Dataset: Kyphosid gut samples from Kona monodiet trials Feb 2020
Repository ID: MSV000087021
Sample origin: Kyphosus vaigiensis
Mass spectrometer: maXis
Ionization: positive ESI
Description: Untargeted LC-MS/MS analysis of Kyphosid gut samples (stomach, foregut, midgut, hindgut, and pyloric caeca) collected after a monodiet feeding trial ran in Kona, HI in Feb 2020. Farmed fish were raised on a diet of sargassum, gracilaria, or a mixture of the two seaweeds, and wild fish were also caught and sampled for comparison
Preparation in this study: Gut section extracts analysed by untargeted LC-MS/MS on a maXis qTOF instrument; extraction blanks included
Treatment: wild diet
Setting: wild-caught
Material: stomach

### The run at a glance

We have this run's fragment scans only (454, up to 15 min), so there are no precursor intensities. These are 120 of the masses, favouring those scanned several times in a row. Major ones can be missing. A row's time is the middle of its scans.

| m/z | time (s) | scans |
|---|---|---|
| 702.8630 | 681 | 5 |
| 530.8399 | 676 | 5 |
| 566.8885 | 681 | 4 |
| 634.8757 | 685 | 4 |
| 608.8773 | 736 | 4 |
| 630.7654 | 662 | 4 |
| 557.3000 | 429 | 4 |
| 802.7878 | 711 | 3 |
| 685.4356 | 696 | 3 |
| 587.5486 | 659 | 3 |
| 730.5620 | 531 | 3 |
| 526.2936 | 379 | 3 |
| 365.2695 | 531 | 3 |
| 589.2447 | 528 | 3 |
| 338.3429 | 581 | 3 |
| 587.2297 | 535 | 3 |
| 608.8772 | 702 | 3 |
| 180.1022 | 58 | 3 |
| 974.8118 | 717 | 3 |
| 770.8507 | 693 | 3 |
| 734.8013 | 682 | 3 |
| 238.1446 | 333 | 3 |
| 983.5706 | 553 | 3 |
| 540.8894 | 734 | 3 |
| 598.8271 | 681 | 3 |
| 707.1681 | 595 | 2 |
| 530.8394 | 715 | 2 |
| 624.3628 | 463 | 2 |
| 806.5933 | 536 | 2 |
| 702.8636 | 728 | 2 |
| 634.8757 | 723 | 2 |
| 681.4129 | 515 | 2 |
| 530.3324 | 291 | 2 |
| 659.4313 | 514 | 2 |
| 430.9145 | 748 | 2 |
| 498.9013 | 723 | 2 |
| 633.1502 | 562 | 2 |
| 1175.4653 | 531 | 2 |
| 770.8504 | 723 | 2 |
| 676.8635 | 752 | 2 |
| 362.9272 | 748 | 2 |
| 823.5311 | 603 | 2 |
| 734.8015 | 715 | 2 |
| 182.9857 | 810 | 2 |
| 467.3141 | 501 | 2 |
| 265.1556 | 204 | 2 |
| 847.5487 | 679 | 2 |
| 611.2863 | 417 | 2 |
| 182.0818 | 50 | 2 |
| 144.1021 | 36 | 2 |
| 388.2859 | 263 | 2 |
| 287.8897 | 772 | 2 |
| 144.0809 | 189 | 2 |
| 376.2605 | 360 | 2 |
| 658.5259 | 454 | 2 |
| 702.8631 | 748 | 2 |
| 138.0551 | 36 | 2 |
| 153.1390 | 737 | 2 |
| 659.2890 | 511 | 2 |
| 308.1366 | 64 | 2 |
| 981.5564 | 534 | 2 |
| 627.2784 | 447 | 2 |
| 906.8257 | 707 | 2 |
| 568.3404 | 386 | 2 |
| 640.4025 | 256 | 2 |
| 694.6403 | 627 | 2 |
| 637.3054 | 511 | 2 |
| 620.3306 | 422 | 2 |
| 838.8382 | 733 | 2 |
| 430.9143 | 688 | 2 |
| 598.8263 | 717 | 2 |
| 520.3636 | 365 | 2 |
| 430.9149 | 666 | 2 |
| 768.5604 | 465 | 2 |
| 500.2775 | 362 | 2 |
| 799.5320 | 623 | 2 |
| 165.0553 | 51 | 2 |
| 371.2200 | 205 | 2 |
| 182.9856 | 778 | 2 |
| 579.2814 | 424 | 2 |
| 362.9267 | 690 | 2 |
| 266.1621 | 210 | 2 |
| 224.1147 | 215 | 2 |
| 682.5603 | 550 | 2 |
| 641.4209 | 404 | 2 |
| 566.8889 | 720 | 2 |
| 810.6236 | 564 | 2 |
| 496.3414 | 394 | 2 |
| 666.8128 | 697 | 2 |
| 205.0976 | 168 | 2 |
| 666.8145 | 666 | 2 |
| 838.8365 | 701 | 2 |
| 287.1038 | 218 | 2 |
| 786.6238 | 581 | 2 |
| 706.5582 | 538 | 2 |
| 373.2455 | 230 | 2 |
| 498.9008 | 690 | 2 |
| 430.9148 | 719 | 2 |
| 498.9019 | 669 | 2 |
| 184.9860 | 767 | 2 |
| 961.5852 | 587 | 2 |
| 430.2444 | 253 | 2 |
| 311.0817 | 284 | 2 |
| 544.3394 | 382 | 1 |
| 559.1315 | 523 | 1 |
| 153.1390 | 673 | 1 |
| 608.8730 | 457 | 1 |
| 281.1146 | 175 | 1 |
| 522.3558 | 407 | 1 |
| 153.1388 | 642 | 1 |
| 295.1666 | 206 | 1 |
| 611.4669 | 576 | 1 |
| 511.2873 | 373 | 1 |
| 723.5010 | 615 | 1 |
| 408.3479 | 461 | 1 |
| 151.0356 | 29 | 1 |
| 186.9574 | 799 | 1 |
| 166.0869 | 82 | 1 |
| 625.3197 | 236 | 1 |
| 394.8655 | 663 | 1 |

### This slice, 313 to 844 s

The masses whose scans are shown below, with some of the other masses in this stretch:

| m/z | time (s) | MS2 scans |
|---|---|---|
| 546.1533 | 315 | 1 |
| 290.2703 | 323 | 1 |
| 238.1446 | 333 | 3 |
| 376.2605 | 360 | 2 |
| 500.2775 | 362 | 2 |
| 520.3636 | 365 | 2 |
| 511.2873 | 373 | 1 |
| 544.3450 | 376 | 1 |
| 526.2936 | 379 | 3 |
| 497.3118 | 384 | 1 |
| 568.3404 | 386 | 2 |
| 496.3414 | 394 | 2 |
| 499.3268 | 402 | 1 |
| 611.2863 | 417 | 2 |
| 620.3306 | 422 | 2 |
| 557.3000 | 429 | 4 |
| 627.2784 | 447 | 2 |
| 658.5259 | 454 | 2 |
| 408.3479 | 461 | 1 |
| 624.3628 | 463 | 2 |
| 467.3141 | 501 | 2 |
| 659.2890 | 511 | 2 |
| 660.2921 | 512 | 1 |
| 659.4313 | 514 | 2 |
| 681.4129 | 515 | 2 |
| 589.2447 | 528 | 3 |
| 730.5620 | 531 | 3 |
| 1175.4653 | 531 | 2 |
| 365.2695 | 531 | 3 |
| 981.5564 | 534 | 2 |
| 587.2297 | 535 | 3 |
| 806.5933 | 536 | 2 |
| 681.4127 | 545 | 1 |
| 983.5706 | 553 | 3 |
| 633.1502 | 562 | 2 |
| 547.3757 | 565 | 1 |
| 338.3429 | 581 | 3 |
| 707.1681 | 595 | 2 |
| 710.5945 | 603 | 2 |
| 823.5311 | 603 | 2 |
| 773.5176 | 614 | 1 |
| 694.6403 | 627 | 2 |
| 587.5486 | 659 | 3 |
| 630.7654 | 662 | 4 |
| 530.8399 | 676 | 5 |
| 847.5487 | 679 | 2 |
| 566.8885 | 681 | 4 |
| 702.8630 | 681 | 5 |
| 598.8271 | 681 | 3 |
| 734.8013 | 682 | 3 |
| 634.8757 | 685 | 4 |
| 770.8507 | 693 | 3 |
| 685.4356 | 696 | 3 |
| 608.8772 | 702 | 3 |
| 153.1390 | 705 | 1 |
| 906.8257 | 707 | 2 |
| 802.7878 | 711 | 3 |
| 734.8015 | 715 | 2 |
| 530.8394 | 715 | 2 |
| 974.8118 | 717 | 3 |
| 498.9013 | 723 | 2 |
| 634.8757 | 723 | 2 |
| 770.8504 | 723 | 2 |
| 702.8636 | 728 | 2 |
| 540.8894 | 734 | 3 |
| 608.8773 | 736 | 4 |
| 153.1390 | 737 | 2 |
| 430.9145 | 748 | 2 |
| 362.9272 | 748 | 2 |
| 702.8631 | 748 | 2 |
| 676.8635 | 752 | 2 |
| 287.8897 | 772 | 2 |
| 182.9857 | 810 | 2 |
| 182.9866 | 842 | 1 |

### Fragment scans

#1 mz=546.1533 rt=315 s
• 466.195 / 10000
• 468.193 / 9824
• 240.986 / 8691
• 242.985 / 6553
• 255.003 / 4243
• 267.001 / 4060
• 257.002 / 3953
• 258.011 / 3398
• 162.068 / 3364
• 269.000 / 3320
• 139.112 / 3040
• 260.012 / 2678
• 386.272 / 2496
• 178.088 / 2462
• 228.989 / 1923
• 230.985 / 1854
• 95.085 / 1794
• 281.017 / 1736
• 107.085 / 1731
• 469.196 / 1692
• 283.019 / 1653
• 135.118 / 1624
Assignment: Losses from the precursor: SO3 to 466.195. Low-mass fragments fit 107.085 C8H11+.

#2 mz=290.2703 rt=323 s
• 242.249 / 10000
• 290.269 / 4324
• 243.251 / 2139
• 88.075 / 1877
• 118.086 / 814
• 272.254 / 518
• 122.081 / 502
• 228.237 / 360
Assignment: Likely formula C16H35NO3 ([M+H]+, ion C16H36NO3+).
Structure candidates for C16H35NO3 [M+H]+, most likely first: 46% N,N-bis(2-hydroxyethyl)dodecan-1-amine oxide, CCCCCCCCCCCC[N+]([O-])(CCO)CCO | 54% other
Fragment ions: 290.269 = C16H36NO3+ precursor | 242.249 = C15H32NO+ (CH4O2 lost) | 122.081 = C4H12NO3+ | 118.086 = C5H12NO2+ | 88.075 = C4H10NO+

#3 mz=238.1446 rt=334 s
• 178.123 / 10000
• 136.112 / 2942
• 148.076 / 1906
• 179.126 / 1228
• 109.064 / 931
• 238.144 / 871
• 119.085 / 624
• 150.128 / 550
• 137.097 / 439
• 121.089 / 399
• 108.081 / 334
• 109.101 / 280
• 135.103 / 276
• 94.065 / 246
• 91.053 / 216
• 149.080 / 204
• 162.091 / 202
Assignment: Likely formula C13H19NO3 ([M+H]+, ion C13H20NO3+).
Fragment ions: 238.144 = C13H20NO3+ precursor | 178.123 = C11H16NO+ (C2H4O2 lost) | 150.128 = C10H16N+ (C3H4O3 lost) | 148.076 = C9H10NO+ (C4H10O2 lost) | 136.112 = C9H14N+ | 119.085 = C9H11+ | 109.064 = C7H9O+

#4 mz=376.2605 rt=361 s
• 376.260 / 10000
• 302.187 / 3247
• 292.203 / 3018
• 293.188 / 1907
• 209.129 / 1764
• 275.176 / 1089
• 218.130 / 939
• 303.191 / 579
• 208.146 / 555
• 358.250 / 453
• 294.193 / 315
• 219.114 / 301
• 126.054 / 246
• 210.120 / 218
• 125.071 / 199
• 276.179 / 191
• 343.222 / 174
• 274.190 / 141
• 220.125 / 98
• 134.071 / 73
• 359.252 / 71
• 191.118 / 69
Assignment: Likely CC(C)(C)C(=O)Nc1cc(NC(=O)C(C)(C)C)cc(NC(=O)C(C)(C)C)c1 (C21H33N3O3, [M+H]+). Class: Benzene and substituted derivatives.
Structure candidates for C21H33N3O3 [M+H]+, most likely first: 70% CC(C)(C)C(=O)Nc1cc(NC(=O)C(C)(C)C)cc(NC(=O)C(C)(C)C)c1 | 30% other
Fragment ions: 376.260 = C21H34N3O3+ precursor | 358.250 = C21H32N3O2+ (H2O lost) | 302.187 = C17H24N3O2+ (C4H10O lost) | 275.176 = C16H23N2O2+ | 274.190 = C16H24N3O+ | 219.114 = C12H15N2O2+ | 209.129 = C11H17N2O2+ | 126.054 = C6H8NO2+ | 125.071 = C6H9N2O+

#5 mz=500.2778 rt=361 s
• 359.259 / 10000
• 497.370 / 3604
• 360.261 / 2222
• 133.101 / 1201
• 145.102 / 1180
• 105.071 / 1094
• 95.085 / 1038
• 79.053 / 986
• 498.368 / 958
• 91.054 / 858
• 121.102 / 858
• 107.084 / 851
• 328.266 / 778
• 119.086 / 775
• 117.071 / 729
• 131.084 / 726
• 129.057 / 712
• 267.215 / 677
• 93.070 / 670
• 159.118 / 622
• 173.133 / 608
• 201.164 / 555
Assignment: lysophosphatidylethanolamine; LPE 20:5; C25H42NO7P; [M+H]+.
Fragment ions: 359.259 = C23H35O3+ | 201.164 = C15H21+ | 173.133 = C13H17+ | 159.118 = C12H15+ | 133.101 = C10H13+ | 131.084 = C10H11+ | 121.102 = C9H13+ | 119.086 = C9H11+ | 117.071 = C9H9+ | 107.084 = C8H11+ | 105.071 = C8H9+ | 95.085 = C7H11+ | 93.070 = C7H9+ | 91.054 = C7H7+ | 79.053 = C6H7+

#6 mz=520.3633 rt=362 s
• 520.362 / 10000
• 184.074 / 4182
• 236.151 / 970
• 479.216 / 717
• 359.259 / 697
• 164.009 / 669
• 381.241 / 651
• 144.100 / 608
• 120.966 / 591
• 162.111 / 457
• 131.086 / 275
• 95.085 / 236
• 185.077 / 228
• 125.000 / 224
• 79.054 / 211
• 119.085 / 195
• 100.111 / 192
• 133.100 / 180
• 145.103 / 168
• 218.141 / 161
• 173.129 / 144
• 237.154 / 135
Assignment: Low-mass fragments fit 131.086 C10H11+, 79.054 C6H7+.

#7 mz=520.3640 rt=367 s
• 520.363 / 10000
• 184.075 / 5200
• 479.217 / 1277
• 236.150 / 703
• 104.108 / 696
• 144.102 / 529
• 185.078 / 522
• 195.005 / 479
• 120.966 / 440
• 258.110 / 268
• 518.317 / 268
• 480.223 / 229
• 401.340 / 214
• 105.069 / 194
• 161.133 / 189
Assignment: LDGTS 20:5, C30H49NO6, [M+H]+; lyso-DGTS or lyso-DGTA betaine lipid by its class-specific fragments.
Fragment ions: 520.363 = C30H50NO6+ precursor | 401.340 = C27H45O2+ | 236.150 = C10H22NO5+ | 144.102 = C7H14NO2+

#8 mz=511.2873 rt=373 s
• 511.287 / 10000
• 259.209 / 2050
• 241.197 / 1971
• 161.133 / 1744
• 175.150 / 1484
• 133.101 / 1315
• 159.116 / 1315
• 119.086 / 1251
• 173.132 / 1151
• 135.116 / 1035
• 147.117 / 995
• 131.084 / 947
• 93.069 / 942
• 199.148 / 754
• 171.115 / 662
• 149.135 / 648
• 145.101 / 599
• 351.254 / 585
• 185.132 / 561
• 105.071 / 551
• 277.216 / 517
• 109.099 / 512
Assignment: Low-mass fragments fit 173.132 C13H17+, 161.133 C12H17+, 159.116 C12H15+, 147.117 C11H15+, 145.101 C11H13+, 135.116 C10H15+, 133.101 C10H13+, 119.086 C9H11+.

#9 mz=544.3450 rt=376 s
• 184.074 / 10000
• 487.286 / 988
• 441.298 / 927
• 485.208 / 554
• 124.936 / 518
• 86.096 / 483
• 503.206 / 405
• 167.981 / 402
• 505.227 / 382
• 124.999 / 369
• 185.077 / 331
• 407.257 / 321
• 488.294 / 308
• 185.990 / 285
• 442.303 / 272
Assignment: A weak lead: LPC 20:4, C28H50NO7P, [M+H]+.
Fragment ions: 86.096 = C5H12N+

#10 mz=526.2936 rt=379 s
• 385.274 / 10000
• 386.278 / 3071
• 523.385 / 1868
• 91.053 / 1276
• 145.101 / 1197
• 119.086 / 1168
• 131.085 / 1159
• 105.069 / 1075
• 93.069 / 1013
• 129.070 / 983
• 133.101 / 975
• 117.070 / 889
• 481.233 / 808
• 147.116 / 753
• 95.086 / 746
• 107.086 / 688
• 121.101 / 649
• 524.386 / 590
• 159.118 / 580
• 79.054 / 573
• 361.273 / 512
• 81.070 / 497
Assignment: Lipid: LPE 22:6 (C27H44NO7P, [M+H]+).
Fragment ions: 481.233 = C25H38O7P+ (C2H7N lost) | 385.274 = C25H37O3+ | 361.273 = C23H37O3+ | 159.118 = C12H15+ | 147.116 = C11H15+ | 145.101 = C11H13+ | 133.101 = C10H13+ | 131.085 = C10H11+ | 129.070 = C10H9+ | 121.101 = C9H13+ | 119.086 = C9H11+ | 117.070 = C9H9+ | 107.086 = C8H11+ | 105.069 = C8H9+ | 95.086 = C7H11+ | 93.069 = C7H9+ | 91.053 = C7H7+ | 81.070 = C6H9+ | 79.054 = C6H7+

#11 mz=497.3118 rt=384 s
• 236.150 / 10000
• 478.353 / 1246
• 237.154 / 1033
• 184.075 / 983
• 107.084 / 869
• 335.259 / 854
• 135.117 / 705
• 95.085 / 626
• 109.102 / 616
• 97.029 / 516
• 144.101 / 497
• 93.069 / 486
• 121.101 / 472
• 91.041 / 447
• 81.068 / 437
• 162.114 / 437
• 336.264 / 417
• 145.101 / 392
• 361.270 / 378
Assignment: Low-mass fragments fit 135.117 C10H15+, 109.102 C8H13+, 95.085 C7H11+.

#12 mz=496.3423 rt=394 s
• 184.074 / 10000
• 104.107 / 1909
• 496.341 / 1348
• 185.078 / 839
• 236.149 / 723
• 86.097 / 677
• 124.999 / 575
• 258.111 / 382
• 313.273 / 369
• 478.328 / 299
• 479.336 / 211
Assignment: Level 3: LPC 16:0 | C24H50NO7P | [M+H]+. The spectrum gives chain length, not branching or attachment site.
Fragment ions: 496.341 = C24H51NO7P+ precursor | 124.999 = C2H6O4P+ | 104.107 = C5H14NO+ | 86.097 = C5H12N+

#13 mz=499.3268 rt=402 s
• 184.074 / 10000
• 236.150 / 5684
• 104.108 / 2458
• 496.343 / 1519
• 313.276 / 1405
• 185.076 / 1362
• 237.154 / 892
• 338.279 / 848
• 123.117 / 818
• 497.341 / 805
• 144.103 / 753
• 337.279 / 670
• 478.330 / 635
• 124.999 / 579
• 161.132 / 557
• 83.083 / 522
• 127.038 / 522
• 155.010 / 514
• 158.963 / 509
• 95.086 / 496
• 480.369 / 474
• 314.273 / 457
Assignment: Low-mass fragments fit 161.132 C12H17+, 144.103 C7H14NO2+, 123.117 C9H15+.

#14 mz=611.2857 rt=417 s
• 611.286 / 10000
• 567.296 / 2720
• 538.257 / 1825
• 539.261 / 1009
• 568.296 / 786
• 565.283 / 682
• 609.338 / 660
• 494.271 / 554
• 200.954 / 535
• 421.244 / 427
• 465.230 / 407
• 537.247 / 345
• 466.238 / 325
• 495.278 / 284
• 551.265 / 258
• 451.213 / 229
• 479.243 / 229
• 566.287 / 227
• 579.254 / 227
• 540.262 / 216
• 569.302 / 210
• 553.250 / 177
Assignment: Likely formula C35H38N4O6 ([M+H]+, ion C35H39N4O6+). Class: Tetrapyrroles and derivatives.
Fragment ions: 611.286 = C35H39N4O6+ precursor | 567.296 = C34H39N4O4+ (CO2 lost) | 565.283 = C34H37N4O4+ (CH2O2 lost) | 551.265 = C33H35N4O4+ (C2H4O2 lost) | 539.261 = C32H35N4O4+ (C3H4O2 lost) | 538.257 = C34H36NO5+ (CH3N3O lost) | 537.247 = C32H33N4O4+ (C3H6O2 lost) | 495.278 = C31H35N4O2+ | 494.271 = C33H36NO3+ | 479.243 = C30H31N4O2+ | 466.238 = C31H32NO3+

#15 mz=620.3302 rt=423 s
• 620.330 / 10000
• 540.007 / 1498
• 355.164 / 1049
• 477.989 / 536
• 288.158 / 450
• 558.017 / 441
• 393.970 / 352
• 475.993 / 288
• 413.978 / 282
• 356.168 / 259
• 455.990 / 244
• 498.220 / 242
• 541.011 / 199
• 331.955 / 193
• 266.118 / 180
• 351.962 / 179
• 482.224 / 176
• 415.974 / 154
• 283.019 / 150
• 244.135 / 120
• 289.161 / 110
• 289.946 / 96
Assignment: Best ion formula, uncertain: C33H47N3NaO7+.

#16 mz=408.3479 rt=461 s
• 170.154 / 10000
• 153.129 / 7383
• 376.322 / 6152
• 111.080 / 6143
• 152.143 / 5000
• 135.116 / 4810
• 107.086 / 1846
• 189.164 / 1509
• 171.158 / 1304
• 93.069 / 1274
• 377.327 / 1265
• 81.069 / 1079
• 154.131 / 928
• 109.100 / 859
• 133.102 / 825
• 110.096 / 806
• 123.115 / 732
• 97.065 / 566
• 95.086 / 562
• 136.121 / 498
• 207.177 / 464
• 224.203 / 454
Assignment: Likely formula C25H45NO3 ([M+H]+, ion C25H46NO3+).
Fragment ions: 376.322 = C24H42NO2+ (CH4O lost) | 189.164 = C14H21+ | 170.154 = C10H20NO+ | 152.143 = C10H18N+ | 135.116 = C10H15+ | 133.102 = C10H13+ | 111.080 = C7H11O+ | 110.096 = C7H12N+ | 109.100 = C8H13+ | 107.086 = C8H11+ | 97.065 = C6H9O+ | 95.086 = C7H11+ | 93.069 = C7H9+ | 81.069 = C6H9+

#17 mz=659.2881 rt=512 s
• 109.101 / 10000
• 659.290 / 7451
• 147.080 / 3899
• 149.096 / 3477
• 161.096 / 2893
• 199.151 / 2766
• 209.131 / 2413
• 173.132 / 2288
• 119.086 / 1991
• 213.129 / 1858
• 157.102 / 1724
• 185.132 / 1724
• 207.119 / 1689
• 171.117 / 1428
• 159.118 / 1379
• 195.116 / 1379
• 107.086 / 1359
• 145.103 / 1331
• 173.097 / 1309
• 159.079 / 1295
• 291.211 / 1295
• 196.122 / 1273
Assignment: Low-mass fragments fit 171.117 C13H15+, 119.086 C9H11+, 109.101 C8H13+, 107.086 C8H11+.

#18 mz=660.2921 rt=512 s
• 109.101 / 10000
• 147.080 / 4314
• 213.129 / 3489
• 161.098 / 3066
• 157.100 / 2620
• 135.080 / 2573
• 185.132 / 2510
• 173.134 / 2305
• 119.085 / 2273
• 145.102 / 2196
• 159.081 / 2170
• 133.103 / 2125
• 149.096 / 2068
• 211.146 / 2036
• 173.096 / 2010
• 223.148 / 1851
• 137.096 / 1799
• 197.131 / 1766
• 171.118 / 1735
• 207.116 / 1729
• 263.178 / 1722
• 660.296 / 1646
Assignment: Low-mass fragments fit 171.118 C13H15+, 145.102 C11H13+, 119.085 C9H11+, 109.101 C8H13+.

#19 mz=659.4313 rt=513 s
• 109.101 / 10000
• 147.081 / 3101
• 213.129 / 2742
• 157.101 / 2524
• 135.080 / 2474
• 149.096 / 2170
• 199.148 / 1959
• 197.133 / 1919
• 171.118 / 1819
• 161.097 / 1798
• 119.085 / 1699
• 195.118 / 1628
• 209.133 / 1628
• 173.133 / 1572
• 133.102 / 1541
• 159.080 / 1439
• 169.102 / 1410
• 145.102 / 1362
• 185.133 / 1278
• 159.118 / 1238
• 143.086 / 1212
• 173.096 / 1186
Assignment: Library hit: Fucoxanthin; C42H58O6; [M+H]+; CC(=O)OC1CC(C)(C)C(=C=CC(C)=CC=CC(C)=CC=CC=C(C)C=CC=C(C)C(=O)CC23OC2(C)CC(O)CC3(C)C)C(C)(O)C1.
Fragment ions: 209.133 = C16H17+ | 199.148 = C15H19+ | 197.133 = C15H17+ | 185.133 = C14H17+ | 173.133 = C13H17+ | 173.096 = C12H13O+ | 171.118 = C13H15+ | 169.102 = C13H13+ | 161.097 = C11H13O+ | 159.118 = C12H15+ | 159.080 = C11H11O+ | 157.101 = C12H13+ | 149.096 = C10H13O+ | 147.081 = C10H11O+ | 143.086 = C11H11+ | 135.080 = C9H11O+ | 133.102 = C10H13+ | 119.085 = C9H11+ | 109.101 = C8H13+

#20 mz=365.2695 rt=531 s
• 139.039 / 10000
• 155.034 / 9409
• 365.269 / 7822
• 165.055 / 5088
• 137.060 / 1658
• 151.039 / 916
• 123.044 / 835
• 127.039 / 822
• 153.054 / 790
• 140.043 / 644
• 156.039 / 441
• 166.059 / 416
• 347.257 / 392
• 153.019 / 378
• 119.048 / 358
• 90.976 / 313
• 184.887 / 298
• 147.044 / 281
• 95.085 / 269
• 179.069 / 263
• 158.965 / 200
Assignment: The ion is C22H37O4+. Class: Organooxygen compounds.
Fragment ions: 365.269 = C22H37O4+ precursor | 165.055 = C9H9O3+ | 155.034 = C7H7O4+ | 153.054 = C8H9O3+ | 151.039 = C8H7O3+ | 139.039 = C7H7O3+ | 137.060 = C8H9O2+ | 127.039 = C6H7O3+ | 123.044 = C7H7O2+

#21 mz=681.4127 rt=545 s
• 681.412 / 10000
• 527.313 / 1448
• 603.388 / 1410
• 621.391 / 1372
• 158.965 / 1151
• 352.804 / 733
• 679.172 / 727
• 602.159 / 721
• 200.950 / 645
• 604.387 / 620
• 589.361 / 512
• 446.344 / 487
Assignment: Best ion formula, uncertain: C42H58NaO6+.

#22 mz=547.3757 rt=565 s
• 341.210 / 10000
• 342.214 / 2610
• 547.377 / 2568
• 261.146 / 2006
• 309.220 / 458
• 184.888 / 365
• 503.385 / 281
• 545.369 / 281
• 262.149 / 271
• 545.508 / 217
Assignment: Ranked ion formulas (unconfirmed): C29H56O7P+ 0.38; C31H51N2O6+ 0.13; C27H57NaO7P+ 0.11.

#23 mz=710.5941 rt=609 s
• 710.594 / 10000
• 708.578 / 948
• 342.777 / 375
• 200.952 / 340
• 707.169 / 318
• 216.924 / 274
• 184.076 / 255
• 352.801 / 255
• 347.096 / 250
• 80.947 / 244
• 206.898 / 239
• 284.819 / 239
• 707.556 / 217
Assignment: Best ion formula, uncertain: C42H80NO7+.

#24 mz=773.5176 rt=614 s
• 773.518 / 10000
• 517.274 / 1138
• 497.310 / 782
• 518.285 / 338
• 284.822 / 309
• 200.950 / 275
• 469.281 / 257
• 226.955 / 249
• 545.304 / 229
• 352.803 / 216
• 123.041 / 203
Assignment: Best ion formula, uncertain: C43H74NaO10+.
Fragment ions: 773.518 = C43H74NaO10+ precursor | 545.304 = C29H46NaO8+ | 517.274 = C27H42NaO8+ | 469.281 = C25H41O8+ | 123.041 = C5H8NaO2+

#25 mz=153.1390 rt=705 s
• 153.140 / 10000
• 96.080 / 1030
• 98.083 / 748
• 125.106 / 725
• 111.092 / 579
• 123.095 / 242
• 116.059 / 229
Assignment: The ion is C9H17N2+. Class: Azepanes.
Fragment ions: 153.140 = C9H17N2+ precursor | 111.092 = C6H11N2+ (C3H6 lost) | 96.080 = C6H10N+ (C3H7N lost)

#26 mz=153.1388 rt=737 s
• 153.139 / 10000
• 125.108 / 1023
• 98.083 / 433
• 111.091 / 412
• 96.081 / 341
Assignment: The ion is C9H17N2+. Class: Azepanes.
Fragment ions: 153.139 = C9H17N2+ precursor | 125.108 = C7H13N2+ (C2H4 lost) | 111.091 = C6H11N2+ (C3H6 lost) | 96.081 = C6H10N+ (C3H7N lost)

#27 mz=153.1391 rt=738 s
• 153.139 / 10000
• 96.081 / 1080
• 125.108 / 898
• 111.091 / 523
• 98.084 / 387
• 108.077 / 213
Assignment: The ion is C9H17N2+. Class: Azepanes.
Fragment ions: 153.139 = C9H17N2+ precursor | 125.108 = C7H13N2+ (C2H4 lost) | 111.091 = C6H11N2+ (C3H6 lost) | 96.081 = C6H10N+ (C3H7N lost)

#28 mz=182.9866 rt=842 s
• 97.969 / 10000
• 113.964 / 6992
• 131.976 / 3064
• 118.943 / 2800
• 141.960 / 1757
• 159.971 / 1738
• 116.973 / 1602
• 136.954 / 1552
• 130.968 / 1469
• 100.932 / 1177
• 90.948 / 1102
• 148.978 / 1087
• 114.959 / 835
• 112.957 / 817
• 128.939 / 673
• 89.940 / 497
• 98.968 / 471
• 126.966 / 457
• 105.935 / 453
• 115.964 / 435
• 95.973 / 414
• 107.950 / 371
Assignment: Likely inorganic or metal-containing ion.

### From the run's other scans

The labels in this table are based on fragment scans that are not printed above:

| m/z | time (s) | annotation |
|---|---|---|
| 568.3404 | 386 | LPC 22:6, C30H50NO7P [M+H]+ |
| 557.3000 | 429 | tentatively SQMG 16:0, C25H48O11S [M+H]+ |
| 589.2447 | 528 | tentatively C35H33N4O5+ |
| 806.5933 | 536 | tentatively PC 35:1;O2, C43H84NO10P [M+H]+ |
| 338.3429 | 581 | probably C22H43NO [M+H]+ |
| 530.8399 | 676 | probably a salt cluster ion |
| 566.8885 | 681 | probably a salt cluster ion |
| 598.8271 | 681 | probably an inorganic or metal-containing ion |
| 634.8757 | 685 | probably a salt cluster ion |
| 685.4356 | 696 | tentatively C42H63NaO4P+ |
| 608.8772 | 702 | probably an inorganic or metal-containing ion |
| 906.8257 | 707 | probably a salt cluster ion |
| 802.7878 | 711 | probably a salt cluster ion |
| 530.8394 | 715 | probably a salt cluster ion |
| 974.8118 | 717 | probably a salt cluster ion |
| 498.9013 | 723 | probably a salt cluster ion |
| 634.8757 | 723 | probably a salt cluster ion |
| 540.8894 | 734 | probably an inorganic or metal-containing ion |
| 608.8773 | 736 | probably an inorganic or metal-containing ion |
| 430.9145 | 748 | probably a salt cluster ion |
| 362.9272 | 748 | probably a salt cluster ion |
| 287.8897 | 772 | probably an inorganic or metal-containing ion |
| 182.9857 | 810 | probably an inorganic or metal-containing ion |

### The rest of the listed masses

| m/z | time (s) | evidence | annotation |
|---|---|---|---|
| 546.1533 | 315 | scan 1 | not assigned |
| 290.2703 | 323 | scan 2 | probably C16H35NO3 [M+H]+ |
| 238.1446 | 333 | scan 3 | probably C13H19NO3 [M+H]+ |
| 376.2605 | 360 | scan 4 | likely CC(C)(C)C(=O)Nc1cc(NC(=O)C(C)(C)C)cc(NC(=O)C(C)(C)C)c1, C21H33N3O3 [M+H]+, usually a lab contaminant |
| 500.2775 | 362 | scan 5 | LPE 20:5, C25H42NO7P [M+H]+ |
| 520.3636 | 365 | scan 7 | LDGTS 20:5, C30H49NO6 [M+H]+ |
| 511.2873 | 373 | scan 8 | not assigned |
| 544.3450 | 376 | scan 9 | tentatively LPC 20:4, C28H50NO7P [M+H]+ |
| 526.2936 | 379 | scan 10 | LPE 22:6, C27H44NO7P [M+H]+ |
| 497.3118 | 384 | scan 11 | not assigned |
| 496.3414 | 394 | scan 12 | LPC 16:0, C24H50NO7P [M+H]+ |
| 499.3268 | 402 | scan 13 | not assigned |
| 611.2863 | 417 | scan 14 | probably C35H38N4O6 [M+H]+ |
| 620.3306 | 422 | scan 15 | tentatively C33H47N3NaO7+ |
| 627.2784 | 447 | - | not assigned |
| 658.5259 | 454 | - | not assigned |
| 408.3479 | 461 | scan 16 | probably C25H45NO3 [M+H]+ |
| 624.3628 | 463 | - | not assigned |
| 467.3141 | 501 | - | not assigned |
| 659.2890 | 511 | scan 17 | not assigned |
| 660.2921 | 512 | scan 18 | not assigned |
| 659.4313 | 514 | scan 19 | putatively Fucoxanthin, C42H58O6 [M+H]+ |
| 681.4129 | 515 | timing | probably [M+Na]+ of the molecule that gives 659.4313 (putatively Fucoxanthin) |
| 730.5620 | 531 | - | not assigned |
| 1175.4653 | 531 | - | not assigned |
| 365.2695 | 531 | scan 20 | C22H37O4+ |
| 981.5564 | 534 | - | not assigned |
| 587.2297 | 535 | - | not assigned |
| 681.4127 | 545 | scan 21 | tentatively C42H58NaO6+ |
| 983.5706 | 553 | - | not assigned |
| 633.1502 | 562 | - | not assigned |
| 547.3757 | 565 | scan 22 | not assigned |
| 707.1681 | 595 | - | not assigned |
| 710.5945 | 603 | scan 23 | tentatively C42H80NO7+ |
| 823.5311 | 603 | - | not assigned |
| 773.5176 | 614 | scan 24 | tentatively C43H74NaO10+ |
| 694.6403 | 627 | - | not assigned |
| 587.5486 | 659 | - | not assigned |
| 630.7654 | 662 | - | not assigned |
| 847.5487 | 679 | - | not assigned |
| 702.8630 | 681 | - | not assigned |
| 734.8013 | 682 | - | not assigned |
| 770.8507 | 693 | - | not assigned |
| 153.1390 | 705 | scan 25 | C9H17N2+ |
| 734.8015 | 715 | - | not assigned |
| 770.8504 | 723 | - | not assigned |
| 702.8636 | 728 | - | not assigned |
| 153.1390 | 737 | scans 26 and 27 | C9H17N2+ |
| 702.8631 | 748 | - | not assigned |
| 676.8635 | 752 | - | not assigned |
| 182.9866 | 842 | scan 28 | probably an inorganic or metal-containing ion |

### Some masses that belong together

- At 514 s, 2 masses probably come from one molecule, putatively Fucoxanthin (C42H58O6): 659.4313 [M+H]+ and 681.4129 [M+Na]+.